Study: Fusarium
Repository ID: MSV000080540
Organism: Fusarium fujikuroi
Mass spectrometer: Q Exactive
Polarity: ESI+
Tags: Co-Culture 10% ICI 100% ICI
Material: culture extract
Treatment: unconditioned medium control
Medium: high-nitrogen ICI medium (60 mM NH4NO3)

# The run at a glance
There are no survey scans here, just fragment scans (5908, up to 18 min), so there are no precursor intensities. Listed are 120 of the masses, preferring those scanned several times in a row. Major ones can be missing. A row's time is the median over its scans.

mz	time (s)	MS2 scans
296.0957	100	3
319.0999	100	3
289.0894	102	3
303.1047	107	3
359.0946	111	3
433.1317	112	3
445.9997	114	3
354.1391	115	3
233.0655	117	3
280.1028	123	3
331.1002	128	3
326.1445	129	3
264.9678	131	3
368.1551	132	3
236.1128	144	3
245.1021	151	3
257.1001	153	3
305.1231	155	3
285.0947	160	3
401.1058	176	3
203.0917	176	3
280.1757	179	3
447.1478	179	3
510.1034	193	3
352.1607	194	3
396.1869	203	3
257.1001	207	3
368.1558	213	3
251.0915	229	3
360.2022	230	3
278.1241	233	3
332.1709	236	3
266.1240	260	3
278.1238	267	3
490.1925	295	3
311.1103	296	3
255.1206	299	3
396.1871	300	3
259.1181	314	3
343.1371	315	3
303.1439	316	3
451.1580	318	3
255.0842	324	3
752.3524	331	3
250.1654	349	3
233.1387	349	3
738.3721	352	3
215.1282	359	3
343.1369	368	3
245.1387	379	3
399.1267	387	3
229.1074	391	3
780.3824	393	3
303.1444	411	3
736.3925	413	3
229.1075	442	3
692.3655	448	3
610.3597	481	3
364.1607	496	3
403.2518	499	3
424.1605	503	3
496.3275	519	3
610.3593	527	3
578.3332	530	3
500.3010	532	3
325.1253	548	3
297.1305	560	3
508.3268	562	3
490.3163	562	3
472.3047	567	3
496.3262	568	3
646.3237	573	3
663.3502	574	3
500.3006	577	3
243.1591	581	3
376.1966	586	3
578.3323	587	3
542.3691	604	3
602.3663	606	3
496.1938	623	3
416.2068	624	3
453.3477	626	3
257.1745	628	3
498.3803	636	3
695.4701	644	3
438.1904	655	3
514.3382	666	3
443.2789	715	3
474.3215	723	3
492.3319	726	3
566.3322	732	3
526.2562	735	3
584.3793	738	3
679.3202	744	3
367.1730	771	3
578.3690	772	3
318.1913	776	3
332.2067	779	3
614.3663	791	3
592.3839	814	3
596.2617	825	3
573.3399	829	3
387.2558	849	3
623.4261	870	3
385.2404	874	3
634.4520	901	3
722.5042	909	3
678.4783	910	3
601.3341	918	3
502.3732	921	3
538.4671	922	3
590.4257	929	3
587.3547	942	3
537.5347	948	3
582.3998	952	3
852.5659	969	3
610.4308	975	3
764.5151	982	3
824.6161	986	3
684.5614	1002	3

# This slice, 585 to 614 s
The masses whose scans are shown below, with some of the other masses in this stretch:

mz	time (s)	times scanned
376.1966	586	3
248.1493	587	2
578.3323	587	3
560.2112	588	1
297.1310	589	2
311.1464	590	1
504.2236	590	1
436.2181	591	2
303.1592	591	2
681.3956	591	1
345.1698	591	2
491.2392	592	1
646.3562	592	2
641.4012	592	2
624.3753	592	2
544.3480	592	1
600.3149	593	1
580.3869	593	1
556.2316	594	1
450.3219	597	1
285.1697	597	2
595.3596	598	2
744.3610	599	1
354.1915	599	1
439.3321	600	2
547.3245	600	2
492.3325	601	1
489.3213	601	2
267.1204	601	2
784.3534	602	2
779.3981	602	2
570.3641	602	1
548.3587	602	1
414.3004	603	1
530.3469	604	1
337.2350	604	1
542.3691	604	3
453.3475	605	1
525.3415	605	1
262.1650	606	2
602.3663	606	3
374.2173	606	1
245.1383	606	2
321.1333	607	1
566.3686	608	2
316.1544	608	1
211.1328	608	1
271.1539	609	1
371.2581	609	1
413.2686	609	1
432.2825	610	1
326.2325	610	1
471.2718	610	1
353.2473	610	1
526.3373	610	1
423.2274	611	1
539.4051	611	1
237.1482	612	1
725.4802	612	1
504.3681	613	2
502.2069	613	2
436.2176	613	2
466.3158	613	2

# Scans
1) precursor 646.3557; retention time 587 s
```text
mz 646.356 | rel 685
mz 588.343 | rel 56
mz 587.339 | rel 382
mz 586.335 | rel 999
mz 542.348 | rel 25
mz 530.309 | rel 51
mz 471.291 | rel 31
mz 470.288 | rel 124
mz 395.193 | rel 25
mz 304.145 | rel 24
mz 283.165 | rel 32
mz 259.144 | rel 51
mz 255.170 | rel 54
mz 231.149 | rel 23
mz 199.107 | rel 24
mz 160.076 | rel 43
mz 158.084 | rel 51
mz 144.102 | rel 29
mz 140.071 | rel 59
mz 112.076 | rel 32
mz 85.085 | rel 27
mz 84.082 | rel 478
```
Likely formula C33H53NO10 ([M+Na]+, ion C33H53NNaO10+). Estimated probability 0.76.
Fragment ions: m/z 84.082 C5H10N+ | m/z 140.071 C7H10NO2+ | m/z 160.076 C10H10NO+ | m/z 470.288 C26H41NNaO5+ loss of C7H12O5 | m/z 586.335 C31H49NNaO8+ loss of C2H4O2 | m/z 646.356 C33H53NNaO10+ precursor

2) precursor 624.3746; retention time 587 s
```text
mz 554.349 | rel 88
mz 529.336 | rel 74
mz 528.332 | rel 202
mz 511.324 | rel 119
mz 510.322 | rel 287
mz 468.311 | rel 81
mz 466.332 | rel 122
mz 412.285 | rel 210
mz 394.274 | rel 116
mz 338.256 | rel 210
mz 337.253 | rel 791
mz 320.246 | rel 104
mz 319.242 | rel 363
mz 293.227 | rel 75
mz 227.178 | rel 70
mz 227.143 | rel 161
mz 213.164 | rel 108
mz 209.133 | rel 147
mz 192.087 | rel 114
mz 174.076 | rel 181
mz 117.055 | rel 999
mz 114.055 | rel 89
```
Comes out with scan 1, and the two masses fit one molecule, C33H53NO10, as [M+Na]+ there and [M+H]+ here. The ion is then C33H54NO10+.
Fragment ions: m/z 114.055 C5H8NO2+ | m/z 117.055 C5H9O3+ | m/z 174.076 C7H12NO4+ | m/z 192.087 C7H14NO5+ | m/z 209.133 C16H17+ | m/z 213.164 C16H21+ | m/z 227.143 C16H19O+ | m/z 293.227 C22H29+ | m/z 319.242 C24H31+ | m/z 337.253 C24H33O+ | m/z 394.274 C23H38O5+• | m/z 412.285 C26H38NO3+ | m/z 466.332 C30H44NO3+ | m/z 510.322 C31H44NO5+ | m/z 528.332 C31H46NO6+

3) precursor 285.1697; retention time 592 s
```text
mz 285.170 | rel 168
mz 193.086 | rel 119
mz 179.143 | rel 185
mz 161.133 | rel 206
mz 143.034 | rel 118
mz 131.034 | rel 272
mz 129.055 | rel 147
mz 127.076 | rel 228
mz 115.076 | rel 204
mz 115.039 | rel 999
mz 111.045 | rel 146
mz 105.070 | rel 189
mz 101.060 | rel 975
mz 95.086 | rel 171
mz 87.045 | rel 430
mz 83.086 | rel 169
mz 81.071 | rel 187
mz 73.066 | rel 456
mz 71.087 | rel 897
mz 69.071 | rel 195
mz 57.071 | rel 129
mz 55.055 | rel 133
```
Likely formula C15H24O5 ([M+H]+, ion C15H25O5+). Estimated probability 0.76.
Fragment ions: m/z 55.055 C4H7+ | m/z 57.071 C4H9+ | m/z 69.071 C5H9+ | m/z 71.087 C5H11+ | m/z 73.066 C4H9O+ | m/z 81.071 C6H9+ | m/z 83.086 C6H11+ | m/z 87.045 C4H7O2+ loss of C11H18O3 | m/z 95.086 C7H11+ loss of C8H14O5 | m/z 101.060 C5H9O2+ loss of C10H16O3 | m/z 105.070 C8H9+ loss of C7H16O5 | m/z 111.045 C6H7O2+ loss of C9H18O3 | m/z 115.039 C5H7O3+ loss of C10H18O2 | m/z 115.076 C6H11O2+ loss of C9H14O3 | m/z 127.076 C7H11O2+ loss of C8H14O3 | m/z 129.055 C6H9O3+ loss of C9H16O2 | m/z 131.034 C5H7O4+ loss of C10H18O | m/z 143.034 C6H7O4+ loss of C9H18O | m/z 161.133 C12H17+ loss of C3H8O5 | m/z 179.143 C12H19O+ loss of C3H6O4 | m/z 285.170 C15H25O5+ precursor

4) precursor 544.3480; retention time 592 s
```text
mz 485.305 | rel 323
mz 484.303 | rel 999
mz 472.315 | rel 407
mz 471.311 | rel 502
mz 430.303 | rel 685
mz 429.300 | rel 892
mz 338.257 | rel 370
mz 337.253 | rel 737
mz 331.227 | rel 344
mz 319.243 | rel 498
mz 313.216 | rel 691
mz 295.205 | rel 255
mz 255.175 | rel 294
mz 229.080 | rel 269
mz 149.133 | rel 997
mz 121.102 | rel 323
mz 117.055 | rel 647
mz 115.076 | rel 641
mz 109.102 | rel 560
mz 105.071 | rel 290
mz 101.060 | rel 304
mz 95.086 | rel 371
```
Small ions: 149.133 C11H17+, 121.102 C9H13+, 117.055 C5H9O3+, 115.076 C6H11O2+, 109.102 C8H13+, 105.071 C8H9+, 101.060 C5H9O2+, 95.086 C7H11+. No confident formula. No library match.

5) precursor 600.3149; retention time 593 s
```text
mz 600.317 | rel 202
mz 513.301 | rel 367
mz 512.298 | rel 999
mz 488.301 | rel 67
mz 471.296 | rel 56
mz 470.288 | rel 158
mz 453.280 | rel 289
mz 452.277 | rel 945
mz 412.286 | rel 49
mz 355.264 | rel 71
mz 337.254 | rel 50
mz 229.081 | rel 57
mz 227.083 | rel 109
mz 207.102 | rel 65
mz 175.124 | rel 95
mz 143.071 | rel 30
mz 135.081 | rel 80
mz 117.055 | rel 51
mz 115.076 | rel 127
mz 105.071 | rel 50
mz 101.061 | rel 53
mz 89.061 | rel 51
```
Small ions: 135.081 C9H11O+, 117.055 C5H9O3+, 105.071 C8H9+, 101.061 C5H9O2+, 89.061 C4H9O2+. No confident formula. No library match.

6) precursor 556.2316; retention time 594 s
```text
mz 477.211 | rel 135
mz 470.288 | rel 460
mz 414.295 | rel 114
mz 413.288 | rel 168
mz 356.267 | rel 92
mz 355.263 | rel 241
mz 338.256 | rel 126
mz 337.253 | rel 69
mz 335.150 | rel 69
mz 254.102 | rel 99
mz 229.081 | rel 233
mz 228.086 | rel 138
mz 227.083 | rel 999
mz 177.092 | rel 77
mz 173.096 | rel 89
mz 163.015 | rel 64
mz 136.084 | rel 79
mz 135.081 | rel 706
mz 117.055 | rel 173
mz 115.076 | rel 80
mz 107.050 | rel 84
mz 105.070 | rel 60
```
Small ions: 117.055 C5H9O3+, 107.050 C7H7O+, 105.070 C8H9+. No confident formula. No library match.

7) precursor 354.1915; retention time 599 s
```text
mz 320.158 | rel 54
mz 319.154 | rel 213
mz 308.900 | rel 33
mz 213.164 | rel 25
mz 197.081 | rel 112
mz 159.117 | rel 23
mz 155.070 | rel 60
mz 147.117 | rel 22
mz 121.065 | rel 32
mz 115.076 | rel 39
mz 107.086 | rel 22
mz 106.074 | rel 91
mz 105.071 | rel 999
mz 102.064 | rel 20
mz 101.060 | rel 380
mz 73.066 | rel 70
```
Likely formula C18H24O6 ([M+NH4]+, ion C18H28NO6+). Estimated probability 0.90.
Fragment ions: m/z 73.066 C4H9O+ | m/z 101.060 C5H9O2+ | m/z 105.071 C8H9+ | m/z 155.070 C8H11O3+ loss of C10H17NO3 | m/z 197.081 C10H13O4+ loss of C8H15NO2 | m/z 319.154 C18H23O5+ loss of H2O + NH3

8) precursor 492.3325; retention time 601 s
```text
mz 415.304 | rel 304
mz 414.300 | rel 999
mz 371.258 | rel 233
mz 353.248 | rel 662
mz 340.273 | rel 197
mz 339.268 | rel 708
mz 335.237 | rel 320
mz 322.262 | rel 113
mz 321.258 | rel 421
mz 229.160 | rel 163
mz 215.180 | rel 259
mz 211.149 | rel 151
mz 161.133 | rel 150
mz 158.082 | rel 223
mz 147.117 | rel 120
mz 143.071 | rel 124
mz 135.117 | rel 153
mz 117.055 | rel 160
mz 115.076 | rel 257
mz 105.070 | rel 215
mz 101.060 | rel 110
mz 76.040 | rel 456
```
Likely formula C28H45NO6 ([M+H]+, ion C28H46NO6+). Estimated probability 0.94.
Fragment ions: m/z 76.040 C2H6NO2+ | m/z 101.060 C5H9O2+ | m/z 105.070 C8H9+ | m/z 115.076 C6H11O2+ | m/z 117.055 C5H9O3+ | m/z 135.117 C10H15+ | m/z 147.117 C11H15+ | m/z 158.082 C7H12NO3+ | m/z 161.133 C12H17+ | m/z 211.149 C16H19+ | m/z 215.180 C16H23+ | m/z 229.160 C16H21O+ | m/z 339.268 C24H35O+ loss of C4H11NO5 | m/z 371.258 C24H35O3+ loss of C4H11NO3 | m/z 414.300 C26H40NO3+ loss of C2H6O3

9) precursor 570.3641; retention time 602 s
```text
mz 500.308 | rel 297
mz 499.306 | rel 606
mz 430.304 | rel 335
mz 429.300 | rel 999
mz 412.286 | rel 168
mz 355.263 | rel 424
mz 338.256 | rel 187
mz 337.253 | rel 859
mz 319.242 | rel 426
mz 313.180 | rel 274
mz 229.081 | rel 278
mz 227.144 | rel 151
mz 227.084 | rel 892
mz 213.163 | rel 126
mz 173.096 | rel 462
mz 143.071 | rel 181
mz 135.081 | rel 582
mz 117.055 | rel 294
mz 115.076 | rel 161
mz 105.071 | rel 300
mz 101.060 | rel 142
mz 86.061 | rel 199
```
Small ions: 117.055 C5H9O3+, 105.071 C8H9+, 101.060 C5H9O2+, 86.061 C4H8NO+. No confident formula. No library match.

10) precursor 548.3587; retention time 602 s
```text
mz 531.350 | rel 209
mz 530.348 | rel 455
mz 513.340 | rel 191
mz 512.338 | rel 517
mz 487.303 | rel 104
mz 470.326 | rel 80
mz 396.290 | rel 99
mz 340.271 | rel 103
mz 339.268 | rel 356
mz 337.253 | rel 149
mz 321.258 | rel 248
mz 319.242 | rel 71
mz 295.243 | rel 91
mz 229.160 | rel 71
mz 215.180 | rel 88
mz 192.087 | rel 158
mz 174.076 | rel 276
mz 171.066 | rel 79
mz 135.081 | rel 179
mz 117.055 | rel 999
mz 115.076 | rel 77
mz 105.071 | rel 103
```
The ion is C31H50NO7+. Another ion of the same compound would help confirm this. Estimated probability 0.94.
Fragment ions: m/z 105.071 C8H9+ | m/z 115.076 C6H11O2+ | m/z 117.055 C5H9O3+ | m/z 135.081 C9H11O+ | m/z 171.066 C8H11O4+ | m/z 174.076 C7H12NO4+ | m/z 192.087 C7H14NO5+ | m/z 215.180 C16H23+ | m/z 229.160 C16H21O+ | m/z 295.243 C22H31+ | m/z 321.258 C24H33+ | m/z 337.253 C24H33O+ | m/z 339.268 C24H35O+ | m/z 396.290 C26H38NO2+ loss of C5H12O5 | m/z 512.338 C31H46NO5+ loss of 2 H2O | m/z 530.348 C31H48NO6+ loss of H2O

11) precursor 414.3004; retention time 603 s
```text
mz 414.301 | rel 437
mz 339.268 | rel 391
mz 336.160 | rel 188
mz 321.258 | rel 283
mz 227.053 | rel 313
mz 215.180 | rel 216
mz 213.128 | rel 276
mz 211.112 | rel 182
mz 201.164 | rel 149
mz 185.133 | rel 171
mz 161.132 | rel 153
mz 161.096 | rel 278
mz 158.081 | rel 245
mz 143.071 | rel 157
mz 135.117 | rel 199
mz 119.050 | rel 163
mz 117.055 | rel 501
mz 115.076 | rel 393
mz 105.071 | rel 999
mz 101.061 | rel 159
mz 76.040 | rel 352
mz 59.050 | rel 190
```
The ion is C26H40NO3+. May be an in-source fragment. Estimated probability 0.98.
Fragment ions: m/z 59.050 C3H7O+ | m/z 76.040 C2H6NO2+ | m/z 101.061 C5H9O2+ | m/z 105.071 C8H9+ | m/z 115.076 C6H11O2+ | m/z 117.055 C5H9O3+ | m/z 119.050 C8H7O+ | m/z 135.117 C10H15+ | m/z 158.081 C7H12NO3+ | m/z 161.096 C11H13O+ | m/z 161.132 C12H17+ | m/z 185.133 C14H17+ | m/z 201.164 C15H21+ | m/z 211.112 C15H15O+ | m/z 213.128 C15H17O+ | m/z 215.180 C16H23+ loss of C10H17NO3 | m/z 321.258 C24H33+ loss of C2H7NO3 | m/z 339.268 C24H35O+ loss of C2H5NO2 | m/z 414.301 C26H40NO3+ precursor

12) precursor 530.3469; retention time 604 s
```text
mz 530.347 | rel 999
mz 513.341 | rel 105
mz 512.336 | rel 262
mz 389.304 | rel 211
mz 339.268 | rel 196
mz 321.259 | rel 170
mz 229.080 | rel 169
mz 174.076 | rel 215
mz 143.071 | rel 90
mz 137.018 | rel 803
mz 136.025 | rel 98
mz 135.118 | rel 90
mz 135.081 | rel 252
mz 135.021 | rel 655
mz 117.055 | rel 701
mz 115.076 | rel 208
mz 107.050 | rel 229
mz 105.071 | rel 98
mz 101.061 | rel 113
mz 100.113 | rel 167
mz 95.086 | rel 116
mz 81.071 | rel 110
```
Tentative composition C31H48NO6+. Another ion of the same compound would help confirm this. Estimated probability 0.70.
Fragment ions: m/z 81.071 C6H9+ | m/z 95.086 C7H11+ | m/z 100.113 C6H14N+ | m/z 101.061 C5H9O2+ | m/z 105.071 C8H9+ | m/z 107.050 C7H7O+ | m/z 115.076 C6H11O2+ | m/z 117.055 C5H9O3+ | m/z 135.081 C9H11O+ | m/z 135.118 C10H15+ | m/z 174.076 C7H12NO4+ | m/z 321.259 C24H33+ | m/z 339.268 C24H35O+ loss of C7H13NO5 | m/z 512.336 C31H46NO5+ loss of H2O | m/z 530.347 C31H48NO6+ precursor

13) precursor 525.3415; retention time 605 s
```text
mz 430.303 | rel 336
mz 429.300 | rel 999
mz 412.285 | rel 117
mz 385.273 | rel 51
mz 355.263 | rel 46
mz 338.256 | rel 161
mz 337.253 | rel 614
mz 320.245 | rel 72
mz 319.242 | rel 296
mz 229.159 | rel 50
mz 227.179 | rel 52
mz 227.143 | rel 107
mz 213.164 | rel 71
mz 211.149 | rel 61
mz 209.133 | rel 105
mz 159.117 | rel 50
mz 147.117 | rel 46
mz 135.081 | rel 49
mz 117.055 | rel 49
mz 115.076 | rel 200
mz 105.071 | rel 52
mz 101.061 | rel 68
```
Likely formula C29H48O8 ([M+H]+, ion C29H49O8+). Estimated probability 0.85.
Fragment ions: m/z 101.061 C5H9O2+ | m/z 105.071 C8H9+ | m/z 115.076 C6H11O2+ | m/z 117.055 C5H9O3+ | m/z 135.081 C9H11O+ | m/z 147.117 C11H15+ | m/z 159.117 C12H15+ | m/z 209.133 C16H17+ | m/z 211.149 C16H19+ | m/z 213.164 C16H21+ | m/z 227.143 C16H19O+ | m/z 229.159 C16H21O+ | m/z 412.285 C23H40O6+• | m/z 429.300 C27H41O4+

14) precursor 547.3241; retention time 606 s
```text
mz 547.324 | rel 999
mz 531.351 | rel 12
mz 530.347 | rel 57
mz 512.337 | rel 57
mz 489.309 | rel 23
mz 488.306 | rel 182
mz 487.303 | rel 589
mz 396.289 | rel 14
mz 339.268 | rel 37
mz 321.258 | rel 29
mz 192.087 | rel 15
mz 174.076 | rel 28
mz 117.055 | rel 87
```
Likely formula C29H48O8 ([M+Na]+, ion C29H48NaO8+). Estimated probability 0.93.
Fragment ions: m/z 117.055 C5H9O3+ | m/z 487.303 C27H44NaO6+ loss of C2H4O2 | m/z 547.324 C29H48NaO8+ precursor

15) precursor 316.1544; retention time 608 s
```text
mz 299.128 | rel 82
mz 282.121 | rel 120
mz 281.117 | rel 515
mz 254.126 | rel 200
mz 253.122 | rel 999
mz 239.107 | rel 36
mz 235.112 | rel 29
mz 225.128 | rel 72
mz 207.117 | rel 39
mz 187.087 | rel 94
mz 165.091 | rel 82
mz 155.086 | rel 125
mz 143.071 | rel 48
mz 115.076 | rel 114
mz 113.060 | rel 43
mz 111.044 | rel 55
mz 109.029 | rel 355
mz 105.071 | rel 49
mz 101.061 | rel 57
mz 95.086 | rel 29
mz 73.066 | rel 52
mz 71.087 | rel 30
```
The ion is C18H22NO4+. Estimated probability 1.00.
Fragment ions: m/z 73.066 C4H9O+ | m/z 101.061 C5H9O2+ | m/z 105.071 C8H9+ | m/z 109.029 C6H5O2+ | m/z 111.044 C6H7O2+ | m/z 113.060 C6H9O2+ | m/z 115.076 C6H11O2+ | m/z 155.086 C12H11+ loss of C6H11NO4 | m/z 165.091 C10H13O2+ loss of C8H9NO2 | m/z 225.128 C16H17O+ loss of C2H5NO3 | m/z 253.122 C17H17O2+ loss of CH5NO2 | m/z 281.117 C18H17O3+ loss of H2O + NH3 | m/z 299.128 C18H19O4+ loss of NH3

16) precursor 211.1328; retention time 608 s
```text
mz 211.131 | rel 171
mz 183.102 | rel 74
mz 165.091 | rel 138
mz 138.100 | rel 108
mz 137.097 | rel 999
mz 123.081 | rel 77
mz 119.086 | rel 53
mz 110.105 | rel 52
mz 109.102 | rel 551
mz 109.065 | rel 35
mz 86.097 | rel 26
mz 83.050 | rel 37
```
The ion is C12H19O3+. Estimated probability 1.00.
Fragment ions: m/z 109.102 C8H13+ loss of C4H6O3 | m/z 119.086 C9H11+ loss of C3H8O3 | m/z 123.081 C8H11O+ loss of C4H8O2 | m/z 137.097 C9H13O+ loss of C3H6O2 | m/z 165.091 C10H13O2+ loss of C2H6O | m/z 183.102 C10H15O3+ loss of C2H4

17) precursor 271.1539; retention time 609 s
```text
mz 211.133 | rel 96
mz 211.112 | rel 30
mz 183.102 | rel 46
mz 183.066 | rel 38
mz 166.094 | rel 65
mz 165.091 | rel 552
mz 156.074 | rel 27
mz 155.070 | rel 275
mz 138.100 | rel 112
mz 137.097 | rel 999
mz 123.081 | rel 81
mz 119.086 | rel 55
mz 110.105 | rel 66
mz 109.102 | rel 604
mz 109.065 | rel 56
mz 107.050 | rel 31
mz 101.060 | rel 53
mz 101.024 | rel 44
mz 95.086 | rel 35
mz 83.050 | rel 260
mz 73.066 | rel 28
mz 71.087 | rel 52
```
Likely formula C14H22O5 ([M+H]+, ion C14H23O5+). Estimated probability 0.91.
Fragment ions: m/z 71.087 C5H11+ | m/z 83.050 C5H7O+ loss of C9H16O4 | m/z 101.024 C4H5O3+ loss of C10H18O2 | m/z 101.060 C5H9O2+ loss of C9H14O3 | m/z 109.065 C7H9O+ loss of C7H14O4 | m/z 109.102 C8H13+ loss of C6H10O5 | m/z 119.086 C9H11+ loss of C5H12O5 | m/z 123.081 C8H11O+ loss of C6H12O4 | m/z 137.097 C9H13O+ loss of C5H10O4 | m/z 155.070 C8H11O3+ loss of C6H12O2 | m/z 165.091 C10H13O2+ loss of C4H10O3 | m/z 183.102 C10H15O3+ loss of C4H8O2 | m/z 211.133 C12H19O3+ loss of C2H4O2

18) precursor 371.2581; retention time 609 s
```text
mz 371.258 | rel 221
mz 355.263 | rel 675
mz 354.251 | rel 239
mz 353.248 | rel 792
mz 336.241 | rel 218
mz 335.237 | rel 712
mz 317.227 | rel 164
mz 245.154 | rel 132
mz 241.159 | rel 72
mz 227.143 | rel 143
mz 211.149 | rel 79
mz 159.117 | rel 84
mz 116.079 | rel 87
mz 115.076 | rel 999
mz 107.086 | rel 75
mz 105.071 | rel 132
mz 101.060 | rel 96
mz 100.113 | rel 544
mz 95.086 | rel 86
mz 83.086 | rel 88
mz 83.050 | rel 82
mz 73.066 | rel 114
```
The ion is C24H35O3+. Estimated probability 1.00.
Fragment ions: m/z 73.066 C4H9O+ | m/z 83.050 C5H7O+ | m/z 83.086 C6H11+ | m/z 95.086 C7H11+ | m/z 101.060 C5H9O2+ | m/z 105.071 C8H9+ | m/z 107.086 C8H11+ | m/z 115.076 C6H11O2+ | m/z 159.117 C12H15+ | m/z 211.149 C16H19+ loss of C8H16O3 | m/z 227.143 C16H19O+ loss of C8H16O2 | m/z 241.159 C17H21O+ loss of C7H14O2 | m/z 245.154 C16H21O2+ loss of C8H14O | m/z 317.227 C24H29+ loss of 3 H2O | m/z 335.237 C24H31O+ loss of 2 H2O | m/z 353.248 C24H33O2+ loss of H2O | m/z 371.258 C24H35O3+ precursor

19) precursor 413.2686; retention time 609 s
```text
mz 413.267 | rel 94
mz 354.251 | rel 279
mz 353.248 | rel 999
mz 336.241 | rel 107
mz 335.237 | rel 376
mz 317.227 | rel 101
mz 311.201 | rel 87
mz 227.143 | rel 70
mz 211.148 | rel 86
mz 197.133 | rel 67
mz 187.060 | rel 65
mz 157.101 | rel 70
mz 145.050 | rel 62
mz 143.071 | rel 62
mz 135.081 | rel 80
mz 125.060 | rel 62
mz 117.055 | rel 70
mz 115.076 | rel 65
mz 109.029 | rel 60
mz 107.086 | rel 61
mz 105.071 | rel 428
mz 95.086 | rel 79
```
Tentatively CC(=O)OC1CCC2(C)C(CCC3C2CC(=O)C2(C)C3CC3CC(C)=CC(=O)C32)C1 or a related isomer (C26H36O4, [M+H]+). Estimated probability 0.51.
Chance of each structure for C26H36O4 [M+H]+: CC(=O)OC1CCC2(C)C(CCC3C2CC(=O)C2(C)C3CC3CC(C)=CC(=O)C32)C1, p=0.16 | not listed, p=0.84
Fragment ions: m/z 95.086 C7H11+ | m/z 105.071 C8H9+ | m/z 107.086 C8H11+ | m/z 109.029 C6H5O2+ | m/z 115.076 C6H11O2+ | m/z 117.055 C5H9O3+ | m/z 125.060 C7H9O2+ | m/z 135.081 C9H11O+ | m/z 145.050 C6H9O4+ | m/z 157.101 C12H13+ | m/z 197.133 C15H17+ | m/z 211.148 C16H19+ | m/z 227.143 C16H19O+ loss of C10H18O3 | m/z 311.201 C21H27O2+ loss of C5H10O2 | m/z 317.227 C24H29+ | m/z 335.237 C24H31O+ loss of C2H6O3 | m/z 353.248 C24H33O2+ loss of C2H4O2 | m/z 413.267 C26H37O4+ precursor

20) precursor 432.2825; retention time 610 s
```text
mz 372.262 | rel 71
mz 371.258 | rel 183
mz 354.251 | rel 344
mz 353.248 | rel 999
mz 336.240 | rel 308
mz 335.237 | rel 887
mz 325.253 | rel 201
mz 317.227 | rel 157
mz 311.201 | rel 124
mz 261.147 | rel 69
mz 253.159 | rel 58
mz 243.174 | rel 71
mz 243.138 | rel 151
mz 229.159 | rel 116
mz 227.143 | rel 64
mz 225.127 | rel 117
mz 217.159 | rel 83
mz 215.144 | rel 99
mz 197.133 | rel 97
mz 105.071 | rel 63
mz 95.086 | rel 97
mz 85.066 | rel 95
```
Small ions: 105.071 C8H9+, 95.086 C7H11+, 85.066 C5H9O+. No confident formula. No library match.

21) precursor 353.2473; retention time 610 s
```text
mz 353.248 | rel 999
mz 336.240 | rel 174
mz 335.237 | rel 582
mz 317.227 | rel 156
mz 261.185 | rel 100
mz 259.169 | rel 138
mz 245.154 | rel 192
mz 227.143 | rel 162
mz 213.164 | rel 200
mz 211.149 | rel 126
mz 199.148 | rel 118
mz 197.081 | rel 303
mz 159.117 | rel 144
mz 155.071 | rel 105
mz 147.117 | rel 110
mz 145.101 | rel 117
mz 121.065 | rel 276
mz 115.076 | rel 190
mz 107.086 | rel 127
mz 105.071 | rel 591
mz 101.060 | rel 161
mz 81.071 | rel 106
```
Likely formula C24H36O4 ([M+H-2H2O]+, ion C24H33O2+). Estimated probability 0.78.
Fragment ions: m/z 81.071 C6H9+ | m/z 101.060 C5H9O2+ | m/z 105.071 C8H9+ | m/z 107.086 C8H11+ | m/z 115.076 C6H11O2+ | m/z 121.065 C8H9O+ | m/z 145.101 C11H13+ | m/z 147.117 C11H15+ | m/z 159.117 C12H15+ loss of C12H18O2 | m/z 199.148 C15H19+ loss of C9H14O2 | m/z 211.149 C16H19+ loss of C8H14O2 | m/z 213.164 C16H21+ loss of C8H12O2 | m/z 227.143 C16H19O+ loss of C8H14O | m/z 245.154 C16H21O2+ loss of C8H12 | m/z 259.169 C17H23O2+ loss of C7H10 | m/z 261.185 C17H25O2+ loss of C7H8 | m/z 317.227 C24H29+ loss of 2 H2O | m/z 335.237 C24H31O+ loss of H2O | m/z 353.248 C24H33O2+ precursor

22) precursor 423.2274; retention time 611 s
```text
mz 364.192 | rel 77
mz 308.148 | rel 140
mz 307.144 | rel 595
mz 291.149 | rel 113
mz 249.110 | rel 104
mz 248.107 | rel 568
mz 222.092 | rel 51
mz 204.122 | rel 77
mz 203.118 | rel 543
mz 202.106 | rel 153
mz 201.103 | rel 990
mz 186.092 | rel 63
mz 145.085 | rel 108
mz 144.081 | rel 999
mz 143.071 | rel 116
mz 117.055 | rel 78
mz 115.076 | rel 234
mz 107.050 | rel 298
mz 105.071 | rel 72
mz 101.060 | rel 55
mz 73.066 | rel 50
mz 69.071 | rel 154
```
Likely formula C25H30N2O4 ([M+H]+, ion C25H31N2O4+). Estimated probability 0.96.
Fragment ions: m/z 69.071 C5H9+ | m/z 73.066 C4H9O+ | m/z 101.060 C5H9O2+ | m/z 105.071 C8H9+ | m/z 107.050 C7H7O+ | m/z 115.076 C6H11O2+ | m/z 117.055 C5H9O3+ | m/z 144.081 C10H10N+ | m/z 186.092 C12H12NO+ | m/z 201.103 C12H13N2O+ | m/z 203.118 C12H15N2O+ | m/z 222.092 C15H12NO+ | m/z 248.107 C17H14NO+ loss of C8H17NO3 | m/z 291.149 C19H19N2O+ loss of C6H12O3 | m/z 307.144 C19H19N2O2+ loss of C6H12O2 | m/z 364.192 C23H26NO3+ loss of C2H5NO

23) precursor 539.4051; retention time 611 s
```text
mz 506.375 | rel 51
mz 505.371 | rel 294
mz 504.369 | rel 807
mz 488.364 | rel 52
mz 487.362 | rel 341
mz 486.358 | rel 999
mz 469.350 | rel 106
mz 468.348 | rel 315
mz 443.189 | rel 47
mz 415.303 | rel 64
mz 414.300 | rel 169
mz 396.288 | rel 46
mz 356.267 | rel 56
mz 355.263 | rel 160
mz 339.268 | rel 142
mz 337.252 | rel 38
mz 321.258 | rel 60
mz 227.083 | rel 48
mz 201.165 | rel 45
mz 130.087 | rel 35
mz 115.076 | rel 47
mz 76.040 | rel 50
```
Likely formula C30H51NO6 ([M+NH4]+, ion C30H55N2O6+). Estimated probability 0.97. Likely class: Steroids and steroid derivatives.
Fragment ions: m/z 76.040 C2H6NO2+ | m/z 115.076 C6H11O2+ | m/z 201.165 C15H21+ | m/z 227.083 C13H11N2O2+ | m/z 468.348 C30H46NO3+ | m/z 486.358 C30H48NO4+ loss of 2 H2O + NH3 | m/z 504.369 C30H50NO5+ loss of H2O + NH3

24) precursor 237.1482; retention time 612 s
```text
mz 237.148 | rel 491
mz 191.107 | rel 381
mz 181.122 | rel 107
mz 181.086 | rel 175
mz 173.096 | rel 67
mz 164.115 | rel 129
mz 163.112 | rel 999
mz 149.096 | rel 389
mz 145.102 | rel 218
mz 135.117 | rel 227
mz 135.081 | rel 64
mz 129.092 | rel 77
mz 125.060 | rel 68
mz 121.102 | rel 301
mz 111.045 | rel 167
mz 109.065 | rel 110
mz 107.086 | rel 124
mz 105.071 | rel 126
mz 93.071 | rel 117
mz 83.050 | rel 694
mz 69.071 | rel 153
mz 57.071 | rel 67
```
The ion is C14H21O3+. Estimated probability 1.00.
Fragment ions: m/z 57.071 C4H9+ loss of C10H12O3 | m/z 69.071 C5H9+ loss of C9H12O3 | m/z 83.050 C5H7O+ loss of C9H14O2 | m/z 93.071 C7H9+ loss of C7H12O3 | m/z 105.071 C8H9+ loss of C6H12O3 | m/z 107.086 C8H11+ loss of C6H10O3 | m/z 109.065 C7H9O+ loss of C7H12O2 | m/z 111.045 C6H7O2+ loss of C8H14O | m/z 121.102 C9H13+ loss of C5H8O3 | m/z 125.060 C7H9O2+ loss of C7H12O | m/z 129.092 C7H13O2+ loss of C7H8O | m/z 135.081 C9H11O+ loss of C5H10O2 | m/z 135.117 C10H15+ loss of C4H6O3 | m/z 145.102 C11H13+ loss of C3H8O3 | m/z 149.096 C10H13O+ loss of C4H8O2 | m/z 163.112 C11H15O+ loss of C3H6O2 | m/z 173.096 C12H13O+ | m/z 181.086 C10H13O3+ loss of C4H8 | m/z 181.122 C11H17O2+ loss of C3H4O | m/z 191.107 C12H15O2+ loss of C2H6O | m/z 237.148 C14H21O3+ precursor

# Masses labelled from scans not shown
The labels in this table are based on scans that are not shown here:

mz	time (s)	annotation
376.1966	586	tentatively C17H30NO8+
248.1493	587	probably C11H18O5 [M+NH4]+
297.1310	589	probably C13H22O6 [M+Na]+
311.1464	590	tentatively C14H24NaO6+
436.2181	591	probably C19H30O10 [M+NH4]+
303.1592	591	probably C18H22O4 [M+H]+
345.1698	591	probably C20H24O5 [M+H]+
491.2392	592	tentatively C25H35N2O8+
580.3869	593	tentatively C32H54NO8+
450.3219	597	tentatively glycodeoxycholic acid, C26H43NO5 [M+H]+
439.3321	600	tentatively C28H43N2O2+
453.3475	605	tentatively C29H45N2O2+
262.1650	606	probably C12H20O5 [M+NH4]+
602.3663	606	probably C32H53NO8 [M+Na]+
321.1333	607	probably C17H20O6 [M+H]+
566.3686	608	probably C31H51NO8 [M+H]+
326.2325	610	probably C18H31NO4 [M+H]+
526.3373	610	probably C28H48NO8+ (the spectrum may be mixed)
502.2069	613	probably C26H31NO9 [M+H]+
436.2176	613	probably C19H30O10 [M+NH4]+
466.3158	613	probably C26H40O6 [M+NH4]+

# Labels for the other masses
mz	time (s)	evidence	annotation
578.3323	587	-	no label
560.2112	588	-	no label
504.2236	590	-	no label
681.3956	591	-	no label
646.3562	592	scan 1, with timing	probably [M+Na]+ of the molecule that gives 624.3753 (C33H53NO10)
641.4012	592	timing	probably [M+NH4]+ of the molecule that gives 624.3753 (C33H53NO10)
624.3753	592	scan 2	probably C33H53NO10 [M+H]+
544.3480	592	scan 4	no label
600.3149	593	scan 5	no label
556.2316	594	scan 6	no label
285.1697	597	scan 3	probably C15H24O5 [M+H]+
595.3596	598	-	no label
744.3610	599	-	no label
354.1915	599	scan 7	probably C18H24O6 [M+NH4]+
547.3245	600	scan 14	probably C29H48O8 [M+Na]+
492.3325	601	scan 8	probably C28H45NO6 [M+H]+
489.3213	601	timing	probably [M+H-2H2O]+ of the molecule that gives 525.3415 (C29H48O8)
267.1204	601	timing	probably [M+Na]+ of the molecule that gives 262.1650 (C12H20O5)
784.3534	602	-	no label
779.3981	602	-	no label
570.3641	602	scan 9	no label
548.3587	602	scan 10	probably C31H50NO7+
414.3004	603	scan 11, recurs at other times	C26H40NO3+ (perhaps background, or a peak's tail)
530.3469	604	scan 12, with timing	probably [M+H-2H2O]+ of the molecule that gives 566.3686 (C31H51NO8)
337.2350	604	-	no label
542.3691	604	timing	probably [M+NH4]+ of the molecule that gives 525.3415 (C29H48O8)
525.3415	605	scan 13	probably C29H48O8 [M+H]+
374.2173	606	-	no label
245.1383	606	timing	probably [M+H]+ of the molecule that gives 262.1650 (C12H20O5)
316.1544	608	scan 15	C18H22NO4+
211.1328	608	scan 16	C12H19O3+
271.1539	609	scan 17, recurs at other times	probably C14H22O5 [M+H]+ (perhaps background, or a peak's tail)
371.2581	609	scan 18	C24H35O3+
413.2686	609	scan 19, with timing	tentatively CC(=O)OC1CCC2(C)C(CCC3C2CC(=O)C2(C)C3CC3CC(C)=CC(=O)C32)C1 or an isomer, C26H36O4 [M+H]+, though it may just be [M+H-2H2O]+ of the molecule that gives 466.3158 (C26H40O6)
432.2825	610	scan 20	no label
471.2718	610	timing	probably [M+Na]+ of the molecule that gives 466.3158 (C26H40O6)
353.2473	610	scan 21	probably C24H36O4 [M+H-2H2O]+
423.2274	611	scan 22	probably C25H30N2O4 [M+H]+
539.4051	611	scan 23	probably C30H51NO6 [M+NH4]+
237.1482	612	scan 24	C14H21O3+
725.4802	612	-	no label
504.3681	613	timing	probably [M+H-H2O]+ of the molecule that gives 539.4051 (C30H51NO6)

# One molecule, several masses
- At 592 s, 3 masses probably come from one molecule, C33H53NO10: 624.3753 [M+H]+, 646.3562 [M+Na]+ and 641.4012 [M+NH4]+.
- At 605 s, 3 masses probably come from one molecule, C29H48O8: 525.3415 [M+H]+, 542.3691 [M+NH4]+ and 489.3213 [M+H-2H2O]+.
- At 606 s, 3 masses probably come from one molecule, C12H20O5: 262.1650 [M+NH4]+, 245.1383 [M+H]+ and 267.1204 [M+Na]+.
- At 608 s, 2 masses probably come from one molecule, C31H51NO8: 566.3686 [M+H]+ and 530.3469 [M+H-2H2O]+.
- At 611 s, 2 masses probably come from one molecule, C30H51NO6: 539.4051 [M+NH4]+ and 504.3681 [M+H-H2O]+.
- At 613 s, 2 masses probably come from one molecule, C26H40O6: 466.3158 [M+NH4]+ and 471.2718 [M+Na]+.